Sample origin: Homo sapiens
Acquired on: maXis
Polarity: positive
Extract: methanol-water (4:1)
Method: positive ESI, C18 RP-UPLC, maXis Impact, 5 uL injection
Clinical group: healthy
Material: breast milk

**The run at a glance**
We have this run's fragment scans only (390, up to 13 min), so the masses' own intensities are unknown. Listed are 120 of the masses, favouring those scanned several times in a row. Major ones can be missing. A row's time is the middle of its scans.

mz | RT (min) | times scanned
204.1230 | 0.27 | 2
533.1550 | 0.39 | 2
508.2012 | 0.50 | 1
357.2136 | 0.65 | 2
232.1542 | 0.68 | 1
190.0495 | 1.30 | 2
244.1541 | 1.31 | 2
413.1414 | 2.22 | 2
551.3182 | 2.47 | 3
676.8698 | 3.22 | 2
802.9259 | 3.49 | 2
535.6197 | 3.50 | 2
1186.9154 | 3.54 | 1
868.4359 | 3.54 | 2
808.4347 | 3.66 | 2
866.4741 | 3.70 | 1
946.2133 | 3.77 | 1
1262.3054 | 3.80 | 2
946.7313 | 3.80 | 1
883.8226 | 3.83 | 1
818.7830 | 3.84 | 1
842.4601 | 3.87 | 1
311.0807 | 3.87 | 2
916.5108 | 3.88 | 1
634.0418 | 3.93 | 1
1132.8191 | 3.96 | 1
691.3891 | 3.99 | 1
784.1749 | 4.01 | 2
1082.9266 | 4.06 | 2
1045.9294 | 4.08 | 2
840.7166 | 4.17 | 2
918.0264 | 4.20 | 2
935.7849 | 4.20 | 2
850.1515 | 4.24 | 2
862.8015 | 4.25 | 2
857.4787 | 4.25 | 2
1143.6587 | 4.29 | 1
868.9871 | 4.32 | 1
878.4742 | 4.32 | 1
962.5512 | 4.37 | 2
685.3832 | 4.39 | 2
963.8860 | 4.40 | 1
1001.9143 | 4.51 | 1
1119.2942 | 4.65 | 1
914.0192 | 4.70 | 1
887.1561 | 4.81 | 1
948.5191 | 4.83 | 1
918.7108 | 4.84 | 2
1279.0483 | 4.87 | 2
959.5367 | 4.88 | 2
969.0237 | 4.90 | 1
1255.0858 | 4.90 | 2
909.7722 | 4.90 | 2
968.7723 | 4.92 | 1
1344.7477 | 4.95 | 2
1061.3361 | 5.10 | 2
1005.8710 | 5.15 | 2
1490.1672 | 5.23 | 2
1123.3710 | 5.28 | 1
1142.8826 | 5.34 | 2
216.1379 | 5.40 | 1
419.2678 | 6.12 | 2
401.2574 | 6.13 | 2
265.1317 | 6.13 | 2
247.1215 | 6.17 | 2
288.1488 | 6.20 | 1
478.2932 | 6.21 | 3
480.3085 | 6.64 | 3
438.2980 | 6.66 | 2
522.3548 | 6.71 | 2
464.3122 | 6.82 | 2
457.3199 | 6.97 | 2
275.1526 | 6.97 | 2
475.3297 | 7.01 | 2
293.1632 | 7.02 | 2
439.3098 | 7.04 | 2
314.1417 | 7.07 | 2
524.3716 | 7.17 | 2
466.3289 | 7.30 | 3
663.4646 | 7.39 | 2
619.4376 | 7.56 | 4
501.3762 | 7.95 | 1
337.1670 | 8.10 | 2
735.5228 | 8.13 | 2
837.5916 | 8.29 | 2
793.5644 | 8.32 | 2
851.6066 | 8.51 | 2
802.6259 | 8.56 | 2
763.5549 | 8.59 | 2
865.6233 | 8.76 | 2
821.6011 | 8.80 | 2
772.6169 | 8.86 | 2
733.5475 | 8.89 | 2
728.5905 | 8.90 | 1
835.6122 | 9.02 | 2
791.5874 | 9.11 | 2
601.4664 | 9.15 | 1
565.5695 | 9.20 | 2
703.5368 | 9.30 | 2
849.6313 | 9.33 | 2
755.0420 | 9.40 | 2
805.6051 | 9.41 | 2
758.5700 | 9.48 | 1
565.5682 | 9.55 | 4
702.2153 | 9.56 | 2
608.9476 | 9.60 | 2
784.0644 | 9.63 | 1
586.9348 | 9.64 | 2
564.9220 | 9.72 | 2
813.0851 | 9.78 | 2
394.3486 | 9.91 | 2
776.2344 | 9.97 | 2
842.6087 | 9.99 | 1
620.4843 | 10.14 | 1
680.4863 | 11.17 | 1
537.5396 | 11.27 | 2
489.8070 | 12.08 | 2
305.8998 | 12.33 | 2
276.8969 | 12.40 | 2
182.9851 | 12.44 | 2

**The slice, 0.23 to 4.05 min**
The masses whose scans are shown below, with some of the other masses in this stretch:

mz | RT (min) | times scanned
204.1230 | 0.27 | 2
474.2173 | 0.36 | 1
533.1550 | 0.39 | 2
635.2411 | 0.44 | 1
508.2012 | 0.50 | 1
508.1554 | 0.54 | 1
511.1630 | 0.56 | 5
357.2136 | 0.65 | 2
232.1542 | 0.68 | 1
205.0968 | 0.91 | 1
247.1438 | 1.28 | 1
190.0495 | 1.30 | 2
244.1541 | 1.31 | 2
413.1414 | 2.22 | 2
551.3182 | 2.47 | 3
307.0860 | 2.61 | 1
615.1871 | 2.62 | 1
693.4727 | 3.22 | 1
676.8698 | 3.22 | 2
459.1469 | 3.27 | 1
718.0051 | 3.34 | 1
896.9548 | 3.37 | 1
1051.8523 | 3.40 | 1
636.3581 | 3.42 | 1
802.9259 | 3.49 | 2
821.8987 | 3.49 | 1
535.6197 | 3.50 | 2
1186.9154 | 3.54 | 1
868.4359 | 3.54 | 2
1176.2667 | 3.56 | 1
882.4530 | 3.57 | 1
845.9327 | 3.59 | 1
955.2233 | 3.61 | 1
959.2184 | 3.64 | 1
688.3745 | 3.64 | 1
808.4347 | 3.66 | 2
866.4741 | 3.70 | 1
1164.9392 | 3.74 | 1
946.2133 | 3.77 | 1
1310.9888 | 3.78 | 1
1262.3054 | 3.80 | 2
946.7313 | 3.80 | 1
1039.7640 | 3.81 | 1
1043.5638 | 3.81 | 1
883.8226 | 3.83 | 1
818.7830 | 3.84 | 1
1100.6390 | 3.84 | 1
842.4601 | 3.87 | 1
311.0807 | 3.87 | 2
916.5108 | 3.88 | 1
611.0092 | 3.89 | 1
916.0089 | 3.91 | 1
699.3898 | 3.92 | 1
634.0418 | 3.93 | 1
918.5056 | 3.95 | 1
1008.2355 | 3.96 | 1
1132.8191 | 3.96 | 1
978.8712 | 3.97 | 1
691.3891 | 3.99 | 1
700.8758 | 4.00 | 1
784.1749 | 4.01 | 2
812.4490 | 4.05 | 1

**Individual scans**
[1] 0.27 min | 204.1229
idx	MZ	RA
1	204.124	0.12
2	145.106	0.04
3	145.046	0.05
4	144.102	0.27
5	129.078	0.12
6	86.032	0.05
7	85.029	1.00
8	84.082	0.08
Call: Composition C9H18NO4+; not identified further. A better scan would help confirm this.
Fragment ions: 85.029 C4H5O2+; 144.102 C7H14NO2+ (loss of C2H4O2); 204.124 C9H18NO4+ (precursor)

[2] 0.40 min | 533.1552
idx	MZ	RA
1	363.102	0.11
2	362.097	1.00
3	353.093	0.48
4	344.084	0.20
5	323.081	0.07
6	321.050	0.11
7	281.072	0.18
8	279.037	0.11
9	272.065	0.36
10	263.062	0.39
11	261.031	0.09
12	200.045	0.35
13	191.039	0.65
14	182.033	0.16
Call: Candidate ion formulas, none certain: C20H29N4O11S+ 0.16. Losses from the precursor: C6H12O6 to 353.093.

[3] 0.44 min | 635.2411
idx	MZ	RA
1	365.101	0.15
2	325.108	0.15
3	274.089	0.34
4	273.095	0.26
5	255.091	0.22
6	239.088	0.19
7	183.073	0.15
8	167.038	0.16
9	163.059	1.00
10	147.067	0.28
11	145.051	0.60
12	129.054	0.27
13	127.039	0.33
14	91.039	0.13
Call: Ion formula probably C24H43O19+. A better scan would help confirm this.

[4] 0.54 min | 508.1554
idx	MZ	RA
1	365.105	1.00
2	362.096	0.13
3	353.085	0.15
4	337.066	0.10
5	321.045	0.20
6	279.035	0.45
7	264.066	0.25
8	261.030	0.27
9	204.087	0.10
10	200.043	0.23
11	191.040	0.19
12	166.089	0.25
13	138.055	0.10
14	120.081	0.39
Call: Losses from the precursor: C6H10O4 to 362.096. By mass alone: 138.055 C7H8NO2+, 120.081 C8H10N+.

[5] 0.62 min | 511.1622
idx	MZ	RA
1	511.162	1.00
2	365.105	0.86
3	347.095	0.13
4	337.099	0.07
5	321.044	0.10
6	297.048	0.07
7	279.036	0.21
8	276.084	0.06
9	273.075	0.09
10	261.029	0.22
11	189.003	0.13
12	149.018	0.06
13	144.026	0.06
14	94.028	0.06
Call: Likely formula C18H32O15 ([M+Na]+, ion C18H32NaO15+). Likely class: Organooxygen compounds.
Fragment ions: 189.003 C6H5O7+; 273.075 C15H13O5+; 279.036 C9H11O10+; 321.044 C9H14NaO11+; 337.099 C9H21O13+; 347.095 C12H20NaO10+; 365.105 C12H22NaO11+; 511.162 C18H32NaO15+ (precursor)

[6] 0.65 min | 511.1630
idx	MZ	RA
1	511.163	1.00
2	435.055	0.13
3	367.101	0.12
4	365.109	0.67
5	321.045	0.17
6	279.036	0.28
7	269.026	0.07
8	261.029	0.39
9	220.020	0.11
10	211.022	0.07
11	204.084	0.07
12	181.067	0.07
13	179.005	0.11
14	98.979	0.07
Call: Likely formula C18H32O15 ([M+Na]+, ion C18H32NaO15+). A better scan would help confirm this.
Fragment ions: 211.022 C7H8NaO6+; 279.036 C9H11O10+; 365.109 C14H21O11+; 511.163 C18H32NaO15+ (precursor)

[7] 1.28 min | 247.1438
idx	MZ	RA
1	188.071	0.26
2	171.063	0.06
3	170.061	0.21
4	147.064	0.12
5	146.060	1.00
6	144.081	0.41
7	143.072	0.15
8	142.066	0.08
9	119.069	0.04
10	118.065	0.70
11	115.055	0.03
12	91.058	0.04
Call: Composition C14H19N2O2+; not identified further. Likely class: Carboxylic acids and derivatives.
Fragment ions: 118.065 C8H8N+; 142.066 C10H8N+; 143.072 C10H9N+•; 144.081 C10H10N+; 146.060 C9H8NO+; 170.061 C11H8NO+; 188.071 C11H10NO2+ (loss of C3H9N)

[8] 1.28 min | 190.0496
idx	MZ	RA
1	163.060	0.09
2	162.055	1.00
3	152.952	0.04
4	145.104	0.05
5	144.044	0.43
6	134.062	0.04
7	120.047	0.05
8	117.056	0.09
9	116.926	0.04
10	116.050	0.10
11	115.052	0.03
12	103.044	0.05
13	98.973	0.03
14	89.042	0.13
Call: [M+H]+ of C10H7NO3, probably Kynurenic acid, O=C(O)c1cc(=O)c2ccccc2[nH]1. A better scan would help confirm this.
Structure candidates for C10H7NO3 [M+H]+, most likely first: Kynurenic acid, O=C(O)c1cc(=O)c2ccccc2[nH]1 (0.76); 8-hydroxy-2-quinolinecarboxylic acid, O=C(O)c1ccc2cccc(O)c2n1 (0.03); other (0.21)
Fragment ions: 116.050 C8H6N+ (loss of C2H2O3); 144.044 C9H6NO+ (loss of CH2O2); 162.055 C9H8NO2+ (loss of CO)

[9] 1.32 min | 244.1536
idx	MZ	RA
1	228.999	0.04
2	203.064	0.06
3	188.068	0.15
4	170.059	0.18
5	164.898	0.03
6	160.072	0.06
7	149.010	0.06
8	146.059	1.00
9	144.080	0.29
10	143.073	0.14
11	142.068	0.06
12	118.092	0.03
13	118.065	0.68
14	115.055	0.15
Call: Candidate ion formulas, none certain: C12H22NO4+ 0.49.

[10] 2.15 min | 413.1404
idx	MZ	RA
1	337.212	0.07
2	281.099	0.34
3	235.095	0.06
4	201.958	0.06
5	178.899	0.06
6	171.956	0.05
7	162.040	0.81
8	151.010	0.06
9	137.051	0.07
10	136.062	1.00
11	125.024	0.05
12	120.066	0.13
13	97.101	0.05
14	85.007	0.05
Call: Tentative: N6-Threonylcarbamoyladenosine (C15H20N6O8, [M+H]+), C(C)(O)C(NC(=O)Nc1ncnc2c1ncn2C1OC(CO)C(O)C1O)C(=O)O, or a close isomer. Class: Nucleosides, nucleotides, and analogues > Purine nucleosides.
Fragment ions: 120.066 C4H10NO3+; 136.062 C5H6N5+; 162.040 C5H8NO5+

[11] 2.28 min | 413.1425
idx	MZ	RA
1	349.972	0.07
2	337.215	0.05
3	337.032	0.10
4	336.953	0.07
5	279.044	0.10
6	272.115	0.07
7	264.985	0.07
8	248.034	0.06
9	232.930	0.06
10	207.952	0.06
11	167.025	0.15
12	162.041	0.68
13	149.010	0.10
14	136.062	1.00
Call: Tentatively N6-Threonylcarbamoyladenosine, CC(O)C(NC(=O)Nc1ncnc2c1ncn2C1OC(CO)C(O)C1O)C(=O)O (C15H20N6O8, [M+H]+). Likely class: Purine nucleosides.
Structure candidates for C15H20N6O8 [M+H]+, most likely first: N6-Threonylcarbamoyladenosine, CC(O)C(NC(=O)Nc1ncnc2c1ncn2C1OC(CO)C(O)C1O)C(=O)O (0.70); CC(O)C(NC(=O)Nc1ncnc2c1ncn2C1(CO)OCC(O)C1O)C(=O)O (0.04); CC(O)C(NC(=O)Nc1nc2cncnc2n1C1OC(CO)C(O)C1O)C(=O)O (0.04); CC(O)C(NC(=O)Nc1ncnc2c1ncn2C1(O)COC(CO)C1O)C(=O)O (0.04); CC(O)C(N)C(=O)OC(=O)Nc1ncnc2c1ncn2C1OC(CO)C(O)C1O (0.04); other (0.14)
Fragment ions: 136.062 C5H6N5+; 162.041 C6H4N5O+; 272.115 C13H14N5O2+

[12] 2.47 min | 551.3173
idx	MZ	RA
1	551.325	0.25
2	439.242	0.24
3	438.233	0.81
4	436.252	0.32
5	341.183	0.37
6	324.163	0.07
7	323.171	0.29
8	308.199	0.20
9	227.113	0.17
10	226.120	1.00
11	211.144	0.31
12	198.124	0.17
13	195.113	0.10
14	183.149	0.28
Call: Likely formula C26H42N6O7 ([M+H]+, ion C26H43N6O7+).
Structure candidates for C26H42N6O7 [M+H]+, most likely first: CCC(C)C(N)C(=O)N1CCCC1C(=O)N1CCCC1C(=O)NC(CCC(N)=O)C(=O)N1CCCC1C(=O)O (in silico) (0.08); CC(C)CC(N)C(=O)N1CCCC1C(=O)N1CCCC1C(=O)NC(CCC(N)=O)C(=O)N1CCCC1C(=O)O (in silico) (0.04); other (0.88)
Fragment ions: 183.149 C10H19N2O+; 195.113 C10H15N2O2+; 198.124 C9H16N3O2+; 211.144 C11H19N2O2+; 323.171 C15H23N4O4+; 341.183 C15H25N4O5+; 438.233 C20H32N5O6+; 551.325 C26H43N6O7+ (precursor)

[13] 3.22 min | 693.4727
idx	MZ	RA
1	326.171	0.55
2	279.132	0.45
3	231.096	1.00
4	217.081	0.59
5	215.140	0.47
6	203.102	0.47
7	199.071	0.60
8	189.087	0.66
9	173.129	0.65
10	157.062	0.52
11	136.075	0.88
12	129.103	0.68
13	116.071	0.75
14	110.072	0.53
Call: By mass alone: 129.103 C6H13N2O+, 116.071 C5H10NO2+.

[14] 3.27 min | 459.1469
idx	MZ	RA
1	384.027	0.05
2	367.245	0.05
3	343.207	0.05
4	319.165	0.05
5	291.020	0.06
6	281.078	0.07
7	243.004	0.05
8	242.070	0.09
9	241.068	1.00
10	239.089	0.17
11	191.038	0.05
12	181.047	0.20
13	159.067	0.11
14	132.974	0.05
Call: Not annotated.

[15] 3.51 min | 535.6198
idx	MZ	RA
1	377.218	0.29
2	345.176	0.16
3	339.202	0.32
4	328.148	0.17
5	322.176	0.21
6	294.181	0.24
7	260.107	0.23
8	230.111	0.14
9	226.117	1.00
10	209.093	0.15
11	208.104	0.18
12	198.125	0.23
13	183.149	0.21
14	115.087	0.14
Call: By mass alone: 115.087 C5H11N2O+.

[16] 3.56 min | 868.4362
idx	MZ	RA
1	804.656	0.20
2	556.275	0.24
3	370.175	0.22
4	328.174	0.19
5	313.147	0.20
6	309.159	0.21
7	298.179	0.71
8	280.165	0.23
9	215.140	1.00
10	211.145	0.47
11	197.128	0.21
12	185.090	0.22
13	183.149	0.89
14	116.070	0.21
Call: Not annotated.

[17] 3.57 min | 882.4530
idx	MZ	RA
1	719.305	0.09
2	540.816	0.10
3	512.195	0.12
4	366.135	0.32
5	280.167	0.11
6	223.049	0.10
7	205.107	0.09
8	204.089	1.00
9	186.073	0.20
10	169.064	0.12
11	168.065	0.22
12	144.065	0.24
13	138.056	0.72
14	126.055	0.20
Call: Ion formula probably C50H64N3O11+.
Fragment ions: 126.055 C6H8NO2+; 138.056 C7H8NO2+; 144.065 C6H10NO3+; 168.065 C8H10NO3+; 169.064 C12H9O+; 204.089 C11H12N2O2+•; 205.107 C9H17O5+; 366.135 C21H20NO5+; 512.195 C30H28N2O6+•

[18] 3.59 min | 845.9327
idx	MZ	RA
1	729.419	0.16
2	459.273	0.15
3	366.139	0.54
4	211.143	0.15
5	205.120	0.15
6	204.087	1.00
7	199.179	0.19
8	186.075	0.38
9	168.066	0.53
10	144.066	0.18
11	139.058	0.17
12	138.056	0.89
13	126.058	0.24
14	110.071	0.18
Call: By mass alone: 144.066 C6H10NO3+, 110.071 C5H8N3+.

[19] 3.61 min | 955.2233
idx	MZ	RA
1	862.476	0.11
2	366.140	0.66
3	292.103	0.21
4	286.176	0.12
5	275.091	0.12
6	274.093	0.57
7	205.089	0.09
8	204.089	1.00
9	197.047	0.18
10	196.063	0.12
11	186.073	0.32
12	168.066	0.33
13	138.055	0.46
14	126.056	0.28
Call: Ion formula probably C43H43N2O23+. Likely class: Organooxygen compounds.
Fragment ions: 126.056 C6H8NO2+; 138.055 C7H8NO2+; 168.066 C8H10NO3+; 196.063 C12H8N2O+•; 197.047 C12H7NO2+•; 204.089 C11H12N2O2+•; 274.093 C11H16NO7+; 275.091 C15H15O5+; 292.103 C11H18NO8+; 366.140 C14H24NO10+

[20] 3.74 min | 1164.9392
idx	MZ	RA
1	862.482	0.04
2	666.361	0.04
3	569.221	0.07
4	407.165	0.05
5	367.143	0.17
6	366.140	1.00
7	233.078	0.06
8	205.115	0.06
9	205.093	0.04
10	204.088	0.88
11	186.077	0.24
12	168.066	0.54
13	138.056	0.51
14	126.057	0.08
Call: By mass alone: 168.066 C8H10NO3+, 138.056 C7H8NO2+.

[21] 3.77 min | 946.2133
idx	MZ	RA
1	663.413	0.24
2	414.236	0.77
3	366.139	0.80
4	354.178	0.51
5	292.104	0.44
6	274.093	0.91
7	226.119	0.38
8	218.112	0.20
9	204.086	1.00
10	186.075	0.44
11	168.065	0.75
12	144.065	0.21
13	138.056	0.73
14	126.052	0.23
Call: By mass alone: 144.065 C6H10NO3+, 138.056 C7H8NO2+.

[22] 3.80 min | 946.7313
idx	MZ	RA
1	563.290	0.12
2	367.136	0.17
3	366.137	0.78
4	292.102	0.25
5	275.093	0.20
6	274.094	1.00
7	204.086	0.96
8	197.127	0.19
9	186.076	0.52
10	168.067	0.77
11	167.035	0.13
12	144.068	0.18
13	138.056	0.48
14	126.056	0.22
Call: By mass alone: 126.056 C6H8NO2+.

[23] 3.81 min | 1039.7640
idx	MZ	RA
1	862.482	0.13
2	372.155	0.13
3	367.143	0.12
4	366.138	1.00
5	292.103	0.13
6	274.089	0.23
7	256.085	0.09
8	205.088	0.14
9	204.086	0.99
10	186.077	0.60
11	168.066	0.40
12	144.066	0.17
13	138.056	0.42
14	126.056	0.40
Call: By mass alone: 168.066 C8H10NO3+, 144.066 C6H10NO3+, 138.056 C7H8NO2+.

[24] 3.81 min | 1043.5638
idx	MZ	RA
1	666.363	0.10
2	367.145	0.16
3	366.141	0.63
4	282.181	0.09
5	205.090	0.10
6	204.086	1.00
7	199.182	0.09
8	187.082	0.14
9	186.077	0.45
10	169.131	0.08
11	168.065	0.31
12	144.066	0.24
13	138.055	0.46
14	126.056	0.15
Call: By mass alone: 144.066 C6H10NO3+, 138.055 C7H8NO2+.

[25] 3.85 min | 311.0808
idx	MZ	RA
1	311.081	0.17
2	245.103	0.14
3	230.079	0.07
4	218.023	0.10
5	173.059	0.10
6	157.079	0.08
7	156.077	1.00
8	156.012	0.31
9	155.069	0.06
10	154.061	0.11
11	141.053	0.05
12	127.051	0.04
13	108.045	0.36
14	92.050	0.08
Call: [M+H]+ of C12H14N4O4S, probably Sulfadimethoxine, COc1cc(NS(=O)(=O)c2ccc(N)cc2)nc(OC)n1. Likely class: Benzene and substituted derivatives.
Structure candidates for C12H14N4O4S [M+H]+, most likely first: Sulfadimethoxine, COc1cc(NS(=O)(=O)c2ccc(N)cc2)nc(OC)n1 (0.79); sulphamoprine, COc1cc(OC)nc(NS(=O)(=O)c2ccc(N)cc2)n1 (0.09); Sulfadoxine, COc1ncnc(NS(=O)(=O)c2ccc(N)cc2)c1OC (0.05); other (0.07)
Fragment ions: 92.050 C6H6N+; 108.045 C6H6NO+; 154.061 C6H8N3O2+; 156.012 C6H6NO2S+; 156.077 C6H10N3O2+; 173.059 C9H7N3O+•; 218.023 C6H8N3O4S+ (loss of C6H7N); 245.103 C12H13N4O2+ (loss of H2O2S); 311.081 C12H15N4O4S+ (precursor)

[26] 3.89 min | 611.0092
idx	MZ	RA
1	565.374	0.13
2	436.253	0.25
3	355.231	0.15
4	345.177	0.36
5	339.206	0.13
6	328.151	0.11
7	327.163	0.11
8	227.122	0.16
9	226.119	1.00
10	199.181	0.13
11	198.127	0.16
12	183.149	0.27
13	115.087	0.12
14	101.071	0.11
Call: By mass alone: 115.087 C5H11N2O+, 101.071 C4H9N2O+.

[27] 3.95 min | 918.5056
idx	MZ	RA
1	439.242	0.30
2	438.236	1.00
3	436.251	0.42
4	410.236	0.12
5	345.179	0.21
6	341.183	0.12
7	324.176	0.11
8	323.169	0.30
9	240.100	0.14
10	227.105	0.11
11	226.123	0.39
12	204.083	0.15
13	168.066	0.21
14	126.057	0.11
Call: Ion formula probably C45H76NO18+.
Fragment ions: 168.066 C8H10NO3+; 226.123 C15H16NO+; 240.100 C12H16O5+•; 323.169 C14H27O8+; 324.176 C24H22N+; 341.183 C17H27NO6+•; 345.179 C16H27NO7+•; 436.251 C27H34NO4+; 438.236 C19H36NO10+; 439.242 C34H31+

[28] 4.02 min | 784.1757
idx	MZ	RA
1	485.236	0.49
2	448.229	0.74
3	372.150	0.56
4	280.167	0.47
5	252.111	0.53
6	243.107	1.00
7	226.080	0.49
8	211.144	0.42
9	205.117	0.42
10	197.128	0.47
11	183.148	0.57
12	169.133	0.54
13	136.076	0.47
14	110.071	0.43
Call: By mass alone: 136.076 C8H10NO+, 110.071 C5H8N3+.

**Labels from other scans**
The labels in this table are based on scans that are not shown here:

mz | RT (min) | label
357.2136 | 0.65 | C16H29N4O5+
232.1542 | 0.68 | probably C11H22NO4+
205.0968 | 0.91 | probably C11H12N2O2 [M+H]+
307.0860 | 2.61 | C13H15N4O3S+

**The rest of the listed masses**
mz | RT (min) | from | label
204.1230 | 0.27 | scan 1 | probably C9H18NO4+
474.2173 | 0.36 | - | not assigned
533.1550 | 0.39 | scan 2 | not assigned
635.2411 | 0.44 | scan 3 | tentatively C24H43O19+
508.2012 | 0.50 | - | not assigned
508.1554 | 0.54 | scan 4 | not assigned
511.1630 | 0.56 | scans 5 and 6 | probably C18H32O15 [M+Na]+
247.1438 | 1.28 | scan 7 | C14H19N2O2+
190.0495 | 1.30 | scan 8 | likely Kynurenic acid, C10H7NO3 [M+H]+
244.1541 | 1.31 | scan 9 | not assigned
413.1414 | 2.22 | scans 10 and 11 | tentatively N6-Threonylcarbamoyladenosine or an isomer, C15H20N6O8 [M+H]+
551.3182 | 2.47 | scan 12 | probably C26H42N6O7 [M+H]+
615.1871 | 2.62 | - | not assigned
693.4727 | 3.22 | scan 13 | not assigned
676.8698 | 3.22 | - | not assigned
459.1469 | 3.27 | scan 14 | not assigned
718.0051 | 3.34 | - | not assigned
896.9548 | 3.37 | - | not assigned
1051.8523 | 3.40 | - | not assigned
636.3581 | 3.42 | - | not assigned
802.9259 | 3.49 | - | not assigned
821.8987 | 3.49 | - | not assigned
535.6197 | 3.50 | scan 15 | not assigned
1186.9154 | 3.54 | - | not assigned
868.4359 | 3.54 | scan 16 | not assigned
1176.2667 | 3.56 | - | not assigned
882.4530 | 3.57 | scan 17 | tentatively C50H64N3O11+
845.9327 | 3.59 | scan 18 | not assigned
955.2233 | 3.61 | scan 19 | tentatively C43H43N2O23+
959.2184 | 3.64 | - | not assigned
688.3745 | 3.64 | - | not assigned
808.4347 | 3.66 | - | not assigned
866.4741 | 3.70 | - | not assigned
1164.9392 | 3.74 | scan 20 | not assigned
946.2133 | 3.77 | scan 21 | not assigned
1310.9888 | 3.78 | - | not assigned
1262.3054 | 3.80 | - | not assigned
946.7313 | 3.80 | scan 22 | not assigned
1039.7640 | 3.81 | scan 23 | not assigned
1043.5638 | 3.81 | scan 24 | not assigned
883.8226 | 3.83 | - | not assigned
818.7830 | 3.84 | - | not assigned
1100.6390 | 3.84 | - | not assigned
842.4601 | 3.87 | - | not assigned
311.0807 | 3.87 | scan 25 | likely Sulfadimethoxine, C12H14N4O4S [M+H]+, often an added standard
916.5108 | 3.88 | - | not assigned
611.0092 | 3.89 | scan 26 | not assigned
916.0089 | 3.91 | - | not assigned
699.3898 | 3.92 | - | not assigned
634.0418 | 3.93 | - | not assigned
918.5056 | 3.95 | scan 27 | tentatively C45H76NO18+
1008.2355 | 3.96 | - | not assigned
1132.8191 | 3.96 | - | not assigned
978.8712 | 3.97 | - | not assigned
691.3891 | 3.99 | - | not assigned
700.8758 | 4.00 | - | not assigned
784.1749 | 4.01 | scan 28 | not assigned
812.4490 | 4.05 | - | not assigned